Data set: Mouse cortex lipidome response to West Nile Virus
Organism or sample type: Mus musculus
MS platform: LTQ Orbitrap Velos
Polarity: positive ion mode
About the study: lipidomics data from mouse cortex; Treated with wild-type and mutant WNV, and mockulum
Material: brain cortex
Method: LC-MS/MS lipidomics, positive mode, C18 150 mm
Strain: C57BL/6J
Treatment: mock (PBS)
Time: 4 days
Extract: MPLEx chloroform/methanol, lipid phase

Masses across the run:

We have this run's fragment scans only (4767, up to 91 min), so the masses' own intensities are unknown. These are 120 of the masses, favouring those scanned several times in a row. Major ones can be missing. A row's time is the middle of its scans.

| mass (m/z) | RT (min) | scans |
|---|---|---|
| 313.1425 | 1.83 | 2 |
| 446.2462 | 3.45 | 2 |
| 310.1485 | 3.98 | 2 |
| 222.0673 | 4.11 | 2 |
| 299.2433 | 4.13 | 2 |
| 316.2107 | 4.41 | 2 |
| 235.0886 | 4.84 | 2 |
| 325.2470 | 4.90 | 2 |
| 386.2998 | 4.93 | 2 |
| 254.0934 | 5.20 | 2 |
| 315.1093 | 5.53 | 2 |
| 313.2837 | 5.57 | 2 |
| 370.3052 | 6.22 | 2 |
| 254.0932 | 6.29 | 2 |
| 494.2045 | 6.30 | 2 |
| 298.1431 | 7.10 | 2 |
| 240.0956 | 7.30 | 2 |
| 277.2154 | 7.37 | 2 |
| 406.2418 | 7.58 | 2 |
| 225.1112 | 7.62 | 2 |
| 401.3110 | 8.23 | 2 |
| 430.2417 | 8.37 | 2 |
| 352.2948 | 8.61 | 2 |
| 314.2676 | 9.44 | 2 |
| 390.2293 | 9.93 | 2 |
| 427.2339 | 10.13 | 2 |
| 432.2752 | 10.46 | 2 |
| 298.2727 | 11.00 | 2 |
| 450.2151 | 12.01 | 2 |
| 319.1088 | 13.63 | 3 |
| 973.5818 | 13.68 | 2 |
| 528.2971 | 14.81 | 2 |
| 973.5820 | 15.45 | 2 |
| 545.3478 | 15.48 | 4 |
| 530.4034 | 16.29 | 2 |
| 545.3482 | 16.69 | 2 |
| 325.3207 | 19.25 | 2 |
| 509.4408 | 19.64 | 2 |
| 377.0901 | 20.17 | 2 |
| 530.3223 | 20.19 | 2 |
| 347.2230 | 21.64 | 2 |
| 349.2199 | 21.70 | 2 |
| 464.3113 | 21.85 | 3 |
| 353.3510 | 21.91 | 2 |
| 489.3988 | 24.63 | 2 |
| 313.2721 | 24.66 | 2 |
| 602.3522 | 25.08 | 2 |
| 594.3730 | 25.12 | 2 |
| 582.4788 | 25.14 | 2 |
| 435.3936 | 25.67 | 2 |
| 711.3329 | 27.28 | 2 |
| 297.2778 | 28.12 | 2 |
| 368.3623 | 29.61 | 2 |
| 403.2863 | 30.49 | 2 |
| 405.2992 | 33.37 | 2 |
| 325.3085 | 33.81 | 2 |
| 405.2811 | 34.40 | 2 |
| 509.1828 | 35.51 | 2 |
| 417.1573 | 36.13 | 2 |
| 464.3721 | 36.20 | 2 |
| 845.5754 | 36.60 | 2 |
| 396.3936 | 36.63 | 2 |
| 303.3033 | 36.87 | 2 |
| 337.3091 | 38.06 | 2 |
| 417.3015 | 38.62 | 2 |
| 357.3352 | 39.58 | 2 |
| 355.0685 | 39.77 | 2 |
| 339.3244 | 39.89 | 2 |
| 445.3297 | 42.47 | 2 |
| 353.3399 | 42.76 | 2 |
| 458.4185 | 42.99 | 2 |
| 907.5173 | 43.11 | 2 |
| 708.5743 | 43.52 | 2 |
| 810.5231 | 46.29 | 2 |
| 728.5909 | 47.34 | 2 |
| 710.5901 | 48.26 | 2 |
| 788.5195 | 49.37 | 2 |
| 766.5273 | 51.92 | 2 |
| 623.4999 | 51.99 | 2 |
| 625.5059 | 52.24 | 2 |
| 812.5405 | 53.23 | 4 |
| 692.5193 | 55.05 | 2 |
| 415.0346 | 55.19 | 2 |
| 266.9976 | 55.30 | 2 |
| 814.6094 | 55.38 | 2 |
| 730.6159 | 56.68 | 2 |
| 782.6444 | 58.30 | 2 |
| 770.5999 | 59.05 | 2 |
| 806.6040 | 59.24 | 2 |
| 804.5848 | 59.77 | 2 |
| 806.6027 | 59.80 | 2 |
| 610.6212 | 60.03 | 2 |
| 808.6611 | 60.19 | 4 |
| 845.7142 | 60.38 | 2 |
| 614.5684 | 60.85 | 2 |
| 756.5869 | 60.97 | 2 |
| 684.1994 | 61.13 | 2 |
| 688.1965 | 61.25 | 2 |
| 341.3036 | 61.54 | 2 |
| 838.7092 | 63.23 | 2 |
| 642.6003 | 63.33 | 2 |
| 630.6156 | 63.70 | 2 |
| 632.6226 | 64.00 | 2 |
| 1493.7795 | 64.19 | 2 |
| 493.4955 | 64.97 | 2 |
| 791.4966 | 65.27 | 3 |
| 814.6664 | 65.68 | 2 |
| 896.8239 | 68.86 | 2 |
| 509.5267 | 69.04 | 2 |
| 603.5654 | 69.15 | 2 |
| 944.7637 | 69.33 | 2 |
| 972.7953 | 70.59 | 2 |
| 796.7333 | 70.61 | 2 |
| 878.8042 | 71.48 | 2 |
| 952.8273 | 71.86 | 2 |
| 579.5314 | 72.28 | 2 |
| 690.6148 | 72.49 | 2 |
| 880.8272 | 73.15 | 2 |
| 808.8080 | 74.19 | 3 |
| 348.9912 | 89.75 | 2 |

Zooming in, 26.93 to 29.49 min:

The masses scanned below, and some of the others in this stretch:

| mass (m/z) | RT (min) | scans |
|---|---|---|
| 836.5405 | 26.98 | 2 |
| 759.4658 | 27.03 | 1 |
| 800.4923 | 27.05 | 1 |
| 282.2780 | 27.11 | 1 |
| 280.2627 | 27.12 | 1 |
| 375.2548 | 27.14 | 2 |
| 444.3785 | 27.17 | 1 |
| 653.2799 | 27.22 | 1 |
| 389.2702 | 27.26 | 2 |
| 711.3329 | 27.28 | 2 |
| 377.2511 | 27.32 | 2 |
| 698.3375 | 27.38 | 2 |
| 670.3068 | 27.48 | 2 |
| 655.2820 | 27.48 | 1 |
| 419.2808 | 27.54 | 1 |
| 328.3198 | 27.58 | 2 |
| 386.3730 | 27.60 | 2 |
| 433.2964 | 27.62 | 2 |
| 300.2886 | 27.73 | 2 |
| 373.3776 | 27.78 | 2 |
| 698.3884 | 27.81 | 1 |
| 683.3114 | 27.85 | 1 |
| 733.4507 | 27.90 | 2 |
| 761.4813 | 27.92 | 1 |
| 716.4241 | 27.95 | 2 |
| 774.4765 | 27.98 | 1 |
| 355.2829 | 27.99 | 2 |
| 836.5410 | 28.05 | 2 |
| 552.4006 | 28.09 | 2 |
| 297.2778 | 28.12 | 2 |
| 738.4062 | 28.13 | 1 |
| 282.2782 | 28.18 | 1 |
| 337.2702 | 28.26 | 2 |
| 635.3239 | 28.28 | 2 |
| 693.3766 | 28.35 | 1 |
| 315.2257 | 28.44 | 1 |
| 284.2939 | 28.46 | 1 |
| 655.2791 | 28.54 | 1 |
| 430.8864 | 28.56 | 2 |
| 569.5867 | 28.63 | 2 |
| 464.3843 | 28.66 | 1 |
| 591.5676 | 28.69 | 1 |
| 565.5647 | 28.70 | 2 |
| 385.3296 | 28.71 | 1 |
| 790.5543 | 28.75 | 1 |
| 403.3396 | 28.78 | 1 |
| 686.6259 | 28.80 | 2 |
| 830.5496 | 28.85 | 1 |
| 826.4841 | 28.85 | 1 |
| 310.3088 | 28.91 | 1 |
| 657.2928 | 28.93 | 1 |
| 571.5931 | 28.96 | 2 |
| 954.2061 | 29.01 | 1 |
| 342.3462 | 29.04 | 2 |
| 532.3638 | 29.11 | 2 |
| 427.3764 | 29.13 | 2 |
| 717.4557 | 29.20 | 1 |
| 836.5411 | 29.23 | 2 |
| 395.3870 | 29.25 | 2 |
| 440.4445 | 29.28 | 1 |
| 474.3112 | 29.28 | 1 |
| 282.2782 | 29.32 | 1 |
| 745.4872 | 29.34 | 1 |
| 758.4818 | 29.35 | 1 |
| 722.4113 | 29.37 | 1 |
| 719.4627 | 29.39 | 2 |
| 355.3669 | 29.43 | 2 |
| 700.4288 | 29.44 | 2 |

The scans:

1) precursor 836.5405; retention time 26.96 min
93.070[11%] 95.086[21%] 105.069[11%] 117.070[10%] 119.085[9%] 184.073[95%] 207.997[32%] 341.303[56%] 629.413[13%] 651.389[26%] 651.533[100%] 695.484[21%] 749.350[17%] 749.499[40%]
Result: phosphatidylserine; PS 40:6; C46H78NO10P; [M+H]+.
Fragment ions:
93.070 C7H9+
95.086 C7H11+
105.069 C8H9+
117.070 C9H9+
119.085 C9H11+
341.303 C21H41O3+
651.389 C35H58NO8P+•

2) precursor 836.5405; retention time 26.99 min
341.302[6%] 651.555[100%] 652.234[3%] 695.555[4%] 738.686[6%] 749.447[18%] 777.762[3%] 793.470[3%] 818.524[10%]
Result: Best ion formula, uncertain: C46H79NO10P+. This scan alone may not settle the call. (p = 0.70).
Fragment ions:
651.555 C40H75O6+

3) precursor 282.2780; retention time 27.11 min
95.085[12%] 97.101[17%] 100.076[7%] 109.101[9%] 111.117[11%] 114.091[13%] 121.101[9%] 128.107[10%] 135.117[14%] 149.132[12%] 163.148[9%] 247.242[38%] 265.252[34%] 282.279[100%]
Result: Tentatively the lipid FA 18:1 amide (C18H35NO, [M+H]+). (p = 0.53).
Fragment ions:
95.085 C7H11+
97.101 C7H13+
100.076 C5H10NO+
109.101 C8H13+
111.117 C8H15+
114.091 C6H12NO+
121.101 C9H13+
128.107 C7H14NO+
135.117 C10H15+
149.132 C11H17+
247.242 C18H31+ (H2O + NH3 lost)
265.252 C18H33O+ (NH3 lost)
282.279 C18H36NO+ precursor

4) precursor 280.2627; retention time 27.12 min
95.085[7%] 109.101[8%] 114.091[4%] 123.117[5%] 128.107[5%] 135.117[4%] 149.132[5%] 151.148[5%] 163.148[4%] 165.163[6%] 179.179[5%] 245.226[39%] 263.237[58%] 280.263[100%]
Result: Ion formula C18H34NO+; adduct and structure open. (p = 1.00). Class: Fatty Acyls.
Fragment ions:
95.085 C7H11+
109.101 C8H13+
114.091 C6H12NO+
123.117 C9H15+
128.107 C7H14NO+
135.117 C10H15+
149.132 C11H17+
151.148 C11H19+
163.148 C12H19+
165.163 C12H21+
179.179 C13H23+
245.226 C18H29+ (H2O + NH3 lost)
263.237 C18H31O+ (NH3 lost)
280.263 C18H34NO+ precursor

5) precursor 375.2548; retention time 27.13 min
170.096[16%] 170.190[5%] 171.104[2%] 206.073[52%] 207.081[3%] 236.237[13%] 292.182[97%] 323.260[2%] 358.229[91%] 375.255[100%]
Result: Neutral losses: NH3 to 358.229. By mass alone: 170.190 C11H24N+, 170.096 C12H12N+. Tentative formulas, best first: C23H36ClN2+, score 0.49. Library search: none.

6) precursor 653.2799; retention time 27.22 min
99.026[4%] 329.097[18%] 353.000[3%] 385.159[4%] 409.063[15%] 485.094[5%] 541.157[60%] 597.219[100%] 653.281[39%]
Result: Neutral losses: C4H8 to 597.219. Tentative formulas, best first: C36H42N2NaO8+, score 0.19. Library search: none.

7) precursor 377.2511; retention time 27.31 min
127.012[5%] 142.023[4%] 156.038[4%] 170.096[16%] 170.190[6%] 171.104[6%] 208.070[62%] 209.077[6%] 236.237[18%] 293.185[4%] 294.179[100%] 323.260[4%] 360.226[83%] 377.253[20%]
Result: Neutral losses: NH3 to 360.226. By mass alone: 170.190 C11H24N+, 170.096 C12H12N+. Tentative formulas, best first: C18H34N4NaO3+, score 0.32. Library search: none.

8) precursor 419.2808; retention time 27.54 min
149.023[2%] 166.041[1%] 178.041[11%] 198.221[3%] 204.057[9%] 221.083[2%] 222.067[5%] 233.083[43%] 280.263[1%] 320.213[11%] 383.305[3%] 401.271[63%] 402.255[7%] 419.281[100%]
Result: Neutral losses: NH3 to 402.255, H2O to 401.271. Tentative formulas, best first: C25H40ClN2O+, score 0.56. Top candidate: [M+H]+ of C25H39ClN2O. If C25H40ClN2O+: assigned product ions: 402.255 C25H37ClNO+, 401.271 C25H38ClN2+, 383.305 C25H39N2O+, 320.213 C20H31ClN+, 233.083 C13H14ClN2+, 222.067 C12H13ClNO+, 204.057 C12H11ClN+, 198.221 C13H28N+, 178.041 C10H9ClN+. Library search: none.

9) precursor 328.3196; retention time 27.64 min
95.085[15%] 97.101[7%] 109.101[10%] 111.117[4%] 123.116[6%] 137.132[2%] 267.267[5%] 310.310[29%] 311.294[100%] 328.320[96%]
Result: [M+H]+ of C20H41NO2; probably NAE 18:0, CCCCCCCCCCCCCCCCCC(=O)NCCO or a near isomer. (p = 0.70). Class: Organonitrogen compounds.
Fragment ions:
95.085 C7H11+
97.101 C7H13+
109.101 C8H13+
111.117 C8H15+
123.116 C9H15+
267.267 C18H35O+ (C2H7NO lost)
310.310 C20H40NO+ (H2O lost)
311.294 C20H39O2+ (NH3 lost)
328.320 C20H42NO2+ precursor

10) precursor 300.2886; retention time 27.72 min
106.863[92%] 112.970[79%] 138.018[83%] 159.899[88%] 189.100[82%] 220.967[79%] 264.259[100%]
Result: Ion formula C18H38NO2+; adduct and structure open.

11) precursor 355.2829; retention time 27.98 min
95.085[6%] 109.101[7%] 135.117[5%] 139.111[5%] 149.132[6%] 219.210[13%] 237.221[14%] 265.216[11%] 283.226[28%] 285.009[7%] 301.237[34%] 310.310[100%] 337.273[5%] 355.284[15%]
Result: Ion formula C21H39O4+; adduct and structure open. (p = 0.96).
Fragment ions:
95.085 C7H11+
109.101 C8H13+
135.117 C10H15+
139.111 C9H15O+
149.132 C11H17+
219.210 C16H27+
237.221 C16H29O+
265.216 C17H29O2+ (C4H10O2 lost)
283.226 C17H31O3+ (C4H8O lost)
301.237 C17H33O4+ (C4H6 lost)
337.273 C21H37O3+ (H2O lost)
355.284 C21H39O4+ precursor
Structure candidates for C21H38O4 [M+H]+, most likely first:
0.25 1,6-dioxacyclotricosane-7,23-dione, O=C1CCCCCCCCCCCCCCCC(=O)OCCCCO1
0.75 none of these

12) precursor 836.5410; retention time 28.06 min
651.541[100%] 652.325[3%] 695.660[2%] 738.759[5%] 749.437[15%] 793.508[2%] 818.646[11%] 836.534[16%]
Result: Best ion formula, uncertain: C46H79NO10P+.

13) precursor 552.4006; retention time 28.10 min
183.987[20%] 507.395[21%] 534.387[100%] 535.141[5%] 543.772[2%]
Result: Best ion formula, uncertain: C28H59NO7P+.

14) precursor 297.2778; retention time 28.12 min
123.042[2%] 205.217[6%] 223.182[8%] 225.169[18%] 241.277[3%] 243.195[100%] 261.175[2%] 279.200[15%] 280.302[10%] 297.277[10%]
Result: Best ion formula, uncertain: C19H37O2+. This scan alone may not settle the call. Some main peaks are unassigned, so the spectrum may be mixed.

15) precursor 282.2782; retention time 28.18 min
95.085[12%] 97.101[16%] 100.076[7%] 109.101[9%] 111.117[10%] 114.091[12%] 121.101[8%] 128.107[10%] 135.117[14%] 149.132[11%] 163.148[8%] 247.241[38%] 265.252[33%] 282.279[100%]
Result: Tentatively the lipid FA 18:1 amide (C18H35NO, [M+H]+). (p = 0.53).
Fragment ions:
95.085 C7H11+
97.101 C7H13+
100.076 C5H10NO+
109.101 C8H13+
111.117 C8H15+
114.091 C6H12NO+
121.101 C9H13+
128.107 C7H14NO+
135.117 C10H15+
149.132 C11H17+
247.241 C18H31+ (H2O + NH3 lost)
265.252 C18H33O+ (NH3 lost)
282.279 C18H36NO+ precursor

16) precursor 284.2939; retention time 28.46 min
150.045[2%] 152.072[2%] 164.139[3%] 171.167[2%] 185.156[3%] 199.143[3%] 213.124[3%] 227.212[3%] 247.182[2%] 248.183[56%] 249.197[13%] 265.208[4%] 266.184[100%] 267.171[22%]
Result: Best ion formula, uncertain: C18H38NO+. Some main peaks are unassigned, so the spectrum may be mixed.

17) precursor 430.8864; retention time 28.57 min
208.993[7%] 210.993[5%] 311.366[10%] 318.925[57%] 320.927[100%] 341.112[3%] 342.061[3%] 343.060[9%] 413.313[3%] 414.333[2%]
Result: Reads as inorganic or metal-containing ion. This scan alone may not settle the call. (p = 0.78)

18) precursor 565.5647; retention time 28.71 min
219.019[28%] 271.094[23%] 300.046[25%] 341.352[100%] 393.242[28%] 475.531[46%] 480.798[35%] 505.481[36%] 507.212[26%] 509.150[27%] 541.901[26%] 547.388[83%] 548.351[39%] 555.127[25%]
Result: Best ion formula, uncertain: C36H73N2O2+.

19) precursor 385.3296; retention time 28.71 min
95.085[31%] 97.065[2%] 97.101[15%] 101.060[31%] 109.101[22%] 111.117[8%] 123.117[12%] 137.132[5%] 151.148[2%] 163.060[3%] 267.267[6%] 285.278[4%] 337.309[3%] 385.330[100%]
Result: Ion formula C23H45O4+; adduct and structure open. (p = 0.99). Class: Fatty Acyls.
Fragment ions:
95.085 C7H11+
97.065 C6H9O+
97.101 C7H13+
101.060 C5H9O2+
109.101 C8H13+
111.117 C8H15+
123.117 C9H15+
137.132 C10H17+
151.148 C11H19+
267.267 C18H35O+
285.278 C18H37O2+
337.309 C22H41O2+ (CH4O2 lost)
385.330 C23H45O4+ precursor
Structure candidates for C23H44O4 [M+H]+, most likely first:
0.28 [3-(hydroxymethyl)oxetan-3-yl]methyl octadecanoate, CCCCCCCCCCCCCCCCCC(=O)OCC1(CO)COC1
0.72 none of these

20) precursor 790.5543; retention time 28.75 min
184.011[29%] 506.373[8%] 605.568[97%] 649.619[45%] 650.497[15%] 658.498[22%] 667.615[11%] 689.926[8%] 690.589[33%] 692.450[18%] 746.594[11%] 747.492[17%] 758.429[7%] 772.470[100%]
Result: Best ion formula, uncertain: C42H81NO10P+. This scan alone may not settle the call.

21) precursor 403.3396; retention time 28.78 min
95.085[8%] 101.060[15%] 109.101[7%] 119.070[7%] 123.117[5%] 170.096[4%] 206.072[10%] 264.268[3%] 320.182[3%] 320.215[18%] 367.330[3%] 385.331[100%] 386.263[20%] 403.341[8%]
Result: Best ion formula, uncertain: C23H47O5+. Another ion of the same compound would help confirm this. (p = 0.88).
Fragment ions:
95.085 C7H11+
101.060 C5H9O2+
109.101 C8H13+
119.070 C5H11O3+
123.117 C9H15+
385.331 C23H45O4+ (H2O lost)
403.341 C23H47O5+ precursor

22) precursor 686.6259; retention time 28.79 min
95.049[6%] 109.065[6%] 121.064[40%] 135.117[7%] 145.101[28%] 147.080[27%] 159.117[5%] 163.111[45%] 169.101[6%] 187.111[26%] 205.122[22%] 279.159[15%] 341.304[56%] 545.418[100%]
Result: By mass alone: 169.101 C13H13+, 159.117 C12H15+, 145.101 C11H13+, 135.117 C10H15+, 121.064 C8H9O+, 109.065 C7H9O+, 95.049 C6H7O+. No confident formula. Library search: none.

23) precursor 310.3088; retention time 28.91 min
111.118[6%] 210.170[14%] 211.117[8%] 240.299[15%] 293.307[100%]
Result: Best ion formula, uncertain: C20H40NO+. (p = 0.88).
Structure candidates for C20H39NO [M+H]+, most likely first:
0.12 CC(=CC=NO)CCCC(C)CCCC(C)CCCC(C)C
0.04 3,7,11,15-tetramethyl-3-nitrosohexadec-1-ene, C=CC(C)(CCCC(C)CCCC(C)CCCC(C)C)N=O
0.84 none of these

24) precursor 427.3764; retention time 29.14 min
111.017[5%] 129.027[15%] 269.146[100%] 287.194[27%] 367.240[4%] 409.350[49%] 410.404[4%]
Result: Ion formula C26H51O4+; adduct and structure open. This scan alone may not settle the call. Some main peaks are unassigned, so the spectrum may be mixed.

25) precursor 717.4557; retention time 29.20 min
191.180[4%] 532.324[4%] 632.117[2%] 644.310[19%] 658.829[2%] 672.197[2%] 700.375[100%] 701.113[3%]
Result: Best ion formula, uncertain: C42H61N4O6+. This scan alone may not settle the call. Some main peaks are unassigned, so the spectrum may be mixed.

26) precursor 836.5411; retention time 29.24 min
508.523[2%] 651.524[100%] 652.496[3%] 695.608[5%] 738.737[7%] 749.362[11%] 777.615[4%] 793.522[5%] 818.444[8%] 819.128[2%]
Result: Best ion formula, uncertain: C46H79NO10P+. (p = 0.75) Class: Glycerophospholipids.

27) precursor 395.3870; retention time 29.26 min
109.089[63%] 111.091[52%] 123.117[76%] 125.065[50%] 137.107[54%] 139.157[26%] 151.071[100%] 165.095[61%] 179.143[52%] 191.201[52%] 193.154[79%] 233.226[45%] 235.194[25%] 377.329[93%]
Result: Ion formula C26H51O2+; adduct and structure open. This scan alone may not settle the call. Some main peaks are unassigned, so the spectrum may be mixed.

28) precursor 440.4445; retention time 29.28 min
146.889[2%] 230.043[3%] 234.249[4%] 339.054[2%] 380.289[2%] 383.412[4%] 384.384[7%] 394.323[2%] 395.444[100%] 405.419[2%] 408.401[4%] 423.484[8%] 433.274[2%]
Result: Best ion formula, uncertain: C28H58NO2+. Some main peaks are unassigned, so the spectrum may be mixed.

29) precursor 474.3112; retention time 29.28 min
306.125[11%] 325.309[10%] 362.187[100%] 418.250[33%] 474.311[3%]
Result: Best ion formula, uncertain: C28H45NO3P+. This scan alone may not settle the call. (p = 0.70).
Fragment ions:
306.125 C16H21NO3P+
362.187 C20H29NO3P+
418.250 C24H37NO3P+ (C4H8 lost)
474.311 C28H45NO3P+ precursor
Structure candidates for C28H44NO3P [M+H]+, most likely first:
0.11 CC(C)(C)c1ccc(OP(N)(=O)Oc2ccc(C(C)(C)C)cc2C(C)(C)C)c(C(C)(C)C)c1 (in silico)
0.89 none of these

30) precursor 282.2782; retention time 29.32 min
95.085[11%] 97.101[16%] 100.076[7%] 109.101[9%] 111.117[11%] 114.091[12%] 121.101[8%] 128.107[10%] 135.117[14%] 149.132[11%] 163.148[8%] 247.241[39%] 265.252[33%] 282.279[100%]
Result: Tentatively the lipid FA 18:1 amide (C18H35NO, [M+H]+). (p = 0.50).
Fragment ions:
95.085 C7H11+
97.101 C7H13+
100.076 C5H10NO+
109.101 C8H13+
111.117 C8H15+
114.091 C6H12NO+
121.101 C9H13+
128.107 C7H14NO+
135.117 C10H15+
149.132 C11H17+
247.241 C18H31+ (H2O + NH3 lost)
265.252 C18H33O+ (NH3 lost)
282.279 C18H36NO+ precursor

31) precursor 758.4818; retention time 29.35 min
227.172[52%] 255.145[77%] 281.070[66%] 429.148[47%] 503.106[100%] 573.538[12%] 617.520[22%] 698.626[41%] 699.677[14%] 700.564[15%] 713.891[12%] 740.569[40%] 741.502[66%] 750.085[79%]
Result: Best ion formula, uncertain: C44H64N5O6+. Another ion of the same compound would help confirm this. Some main peaks are unassigned, so the spectrum may be mixed.

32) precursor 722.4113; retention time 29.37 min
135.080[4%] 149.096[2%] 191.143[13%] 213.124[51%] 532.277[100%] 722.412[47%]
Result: Tentatively Antioxidant TH-1790, Cc1cc(C(C)(C)C)c(O)c(C)c1Cn1c(=O)n(Cc2c(C)cc(C(C)(C)C)c(O)c2C)c(=O)n(Cc2c(C)cc(C(C)(C)C)c(O)c2C)c1=O (C42H57N3O6, [M+Na]+). (p = 0.57). Class: Benzene and substituted derivatives.
Fragment ions:
191.143 C13H19O+
213.124 C13H18NaO+
722.412 C42H57N3NaO6+ precursor
Structure candidates for C42H57N3O6 [M+Na]+, most likely first:
0.57 Antioxidant TH-1790, Cc1cc(C(C)(C)C)c(O)c(C)c1Cn1c(=O)n(Cc2c(C)cc(C(C)(C)C)c(O)c2C)c(=O)n(Cc2c(C)cc(C(C)(C)C)c(O)c2C)c1=O
0.04 CCc1cc(Cn2c(=O)n(Cc3cc(CC)c(O)c(C(C)(C)C)c3)c(=O)n(Cc3cc(CC)c(O)c(C(C)(C)C)c3)c2=O)cc(C(C)(C)C)c1O
0.04 CC(C)c1cc(Cn2c(=O)n(Cc3cc(C(C)C)c(O)c(C(C)C)c3)c(=O)n(Cc3cc(C(C)C)c(O)c(C(C)C)c3)c2=O)cc(C(C)C)c1O
0.35 none of these

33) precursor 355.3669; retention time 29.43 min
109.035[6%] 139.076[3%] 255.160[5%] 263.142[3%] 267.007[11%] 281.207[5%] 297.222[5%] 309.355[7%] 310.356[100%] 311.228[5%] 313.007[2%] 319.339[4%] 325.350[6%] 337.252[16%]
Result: Reads as siloxane background ion. This scan alone may not settle the call. (p = 0.93)

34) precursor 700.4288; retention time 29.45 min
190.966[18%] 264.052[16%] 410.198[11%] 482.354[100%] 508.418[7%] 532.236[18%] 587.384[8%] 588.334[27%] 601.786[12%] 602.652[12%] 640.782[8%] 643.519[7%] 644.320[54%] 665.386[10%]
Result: Comes out with scan 32, and the two masses fit one molecule, C42H57N3O6, as [M+Na]+ there and [M+H]+ here. That would make the ion C42H58N3O6+.
Fragment ions:
264.052 C15H8N2O3+•
410.198 C27H26N2O2+•
587.384 C37H51N2O4+
588.334 C39H44N2O3+•

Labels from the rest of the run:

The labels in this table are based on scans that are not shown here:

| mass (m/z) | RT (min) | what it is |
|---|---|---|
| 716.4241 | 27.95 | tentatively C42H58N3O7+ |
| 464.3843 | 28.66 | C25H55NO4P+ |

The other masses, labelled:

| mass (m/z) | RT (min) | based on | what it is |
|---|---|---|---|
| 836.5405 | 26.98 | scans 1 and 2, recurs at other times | PS 40:6, C46H78NO10P [M+H]+ (perhaps background, or a peak's tail) |
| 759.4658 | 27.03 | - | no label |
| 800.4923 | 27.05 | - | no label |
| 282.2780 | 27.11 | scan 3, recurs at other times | tentatively FA 18:1 amide, C18H35NO [M+H]+, usually a lab contaminant (perhaps background, or a peak's tail) |
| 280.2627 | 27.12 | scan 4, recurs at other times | C18H34NO+ (perhaps background, or a peak's tail) |
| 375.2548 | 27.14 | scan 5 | no label |
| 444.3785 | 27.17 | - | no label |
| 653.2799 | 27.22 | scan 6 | no label |
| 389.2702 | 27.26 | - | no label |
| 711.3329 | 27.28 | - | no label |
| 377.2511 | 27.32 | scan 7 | no label |
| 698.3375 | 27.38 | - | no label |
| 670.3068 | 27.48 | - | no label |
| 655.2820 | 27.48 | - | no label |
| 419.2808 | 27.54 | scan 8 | no label |
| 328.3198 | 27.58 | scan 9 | likely NAE 18:0 or an isomer, C20H41NO2 [M+H]+ |
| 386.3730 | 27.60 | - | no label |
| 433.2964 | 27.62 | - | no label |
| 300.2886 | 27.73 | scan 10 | probably C18H38NO2+ |
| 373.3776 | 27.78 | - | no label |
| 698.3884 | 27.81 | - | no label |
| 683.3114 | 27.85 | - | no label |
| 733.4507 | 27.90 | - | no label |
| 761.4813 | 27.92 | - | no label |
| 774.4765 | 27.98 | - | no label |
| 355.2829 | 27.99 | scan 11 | C21H39O4+ |
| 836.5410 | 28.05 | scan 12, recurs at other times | tentatively C46H79NO10P+ (perhaps background, or a peak's tail) |
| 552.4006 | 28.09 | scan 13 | tentatively C28H59NO7P+ |
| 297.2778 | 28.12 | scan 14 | tentatively C19H37O2+ (the spectrum may be mixed) |
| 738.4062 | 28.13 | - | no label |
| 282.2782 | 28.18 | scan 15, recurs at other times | tentatively FA 18:1 amide, C18H35NO [M+H]+, usually a lab contaminant (perhaps background, or a peak's tail) |
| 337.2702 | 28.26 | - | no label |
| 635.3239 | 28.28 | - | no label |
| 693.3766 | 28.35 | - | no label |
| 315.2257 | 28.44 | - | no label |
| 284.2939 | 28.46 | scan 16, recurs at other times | tentatively C18H38NO+ (the spectrum may be mixed) (perhaps background, or a peak's tail) |
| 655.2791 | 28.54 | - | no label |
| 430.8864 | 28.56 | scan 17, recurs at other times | probably an inorganic or metal-containing ion (perhaps background, or a peak's tail) |
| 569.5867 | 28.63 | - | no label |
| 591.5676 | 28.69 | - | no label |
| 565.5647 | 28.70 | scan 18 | tentatively C36H73N2O2+ |
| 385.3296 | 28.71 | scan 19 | C23H45O4+ |
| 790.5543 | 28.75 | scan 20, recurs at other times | tentatively C42H81NO10P+ (perhaps background, or a peak's tail) |
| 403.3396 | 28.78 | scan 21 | tentatively C23H47O5+ |
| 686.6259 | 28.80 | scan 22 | no label |
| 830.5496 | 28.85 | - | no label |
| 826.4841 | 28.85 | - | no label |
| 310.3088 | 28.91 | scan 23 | tentatively C20H40NO+ |
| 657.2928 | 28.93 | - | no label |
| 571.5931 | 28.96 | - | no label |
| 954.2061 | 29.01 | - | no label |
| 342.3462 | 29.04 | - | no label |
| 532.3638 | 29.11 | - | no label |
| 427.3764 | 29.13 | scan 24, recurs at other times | probably C26H51O4+ (the spectrum may be mixed) (perhaps background, or a peak's tail) |
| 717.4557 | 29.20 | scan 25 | tentatively C42H61N4O6+ (the spectrum may be mixed) |
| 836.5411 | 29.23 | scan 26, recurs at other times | tentatively C46H79NO10P+ (perhaps background, or a peak's tail) |
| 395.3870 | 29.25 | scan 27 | probably C26H51O2+ (the spectrum may be mixed) |
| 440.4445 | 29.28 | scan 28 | tentatively C28H58NO2+ (the spectrum may be mixed) |
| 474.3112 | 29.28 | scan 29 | tentatively C28H45NO3P+ |
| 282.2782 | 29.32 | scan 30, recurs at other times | tentatively FA 18:1 amide, C18H35NO [M+H]+, usually a lab contaminant (perhaps background, or a peak's tail) |
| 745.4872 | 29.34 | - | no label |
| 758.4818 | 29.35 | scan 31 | tentatively C44H64N5O6+ (the spectrum may be mixed) |
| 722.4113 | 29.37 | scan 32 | tentatively Antioxidant TH-1790, C42H57N3O6 [M+Na]+, usually a lab contaminant |
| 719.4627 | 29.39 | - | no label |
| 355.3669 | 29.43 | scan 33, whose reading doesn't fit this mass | no label |
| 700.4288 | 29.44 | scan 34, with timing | probably [M+H]+ of the molecule that gives 722.4113 (tentatively Antioxidant TH-1790), usually a lab contaminant |

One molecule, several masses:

- At 29.37 min, 2 masses probably come from one molecule, tentatively Antioxidant TH-1790 (C42H57N3O6), usually a lab contaminant: 722.4113 [M+Na]+ and 700.4288 [M+H]+.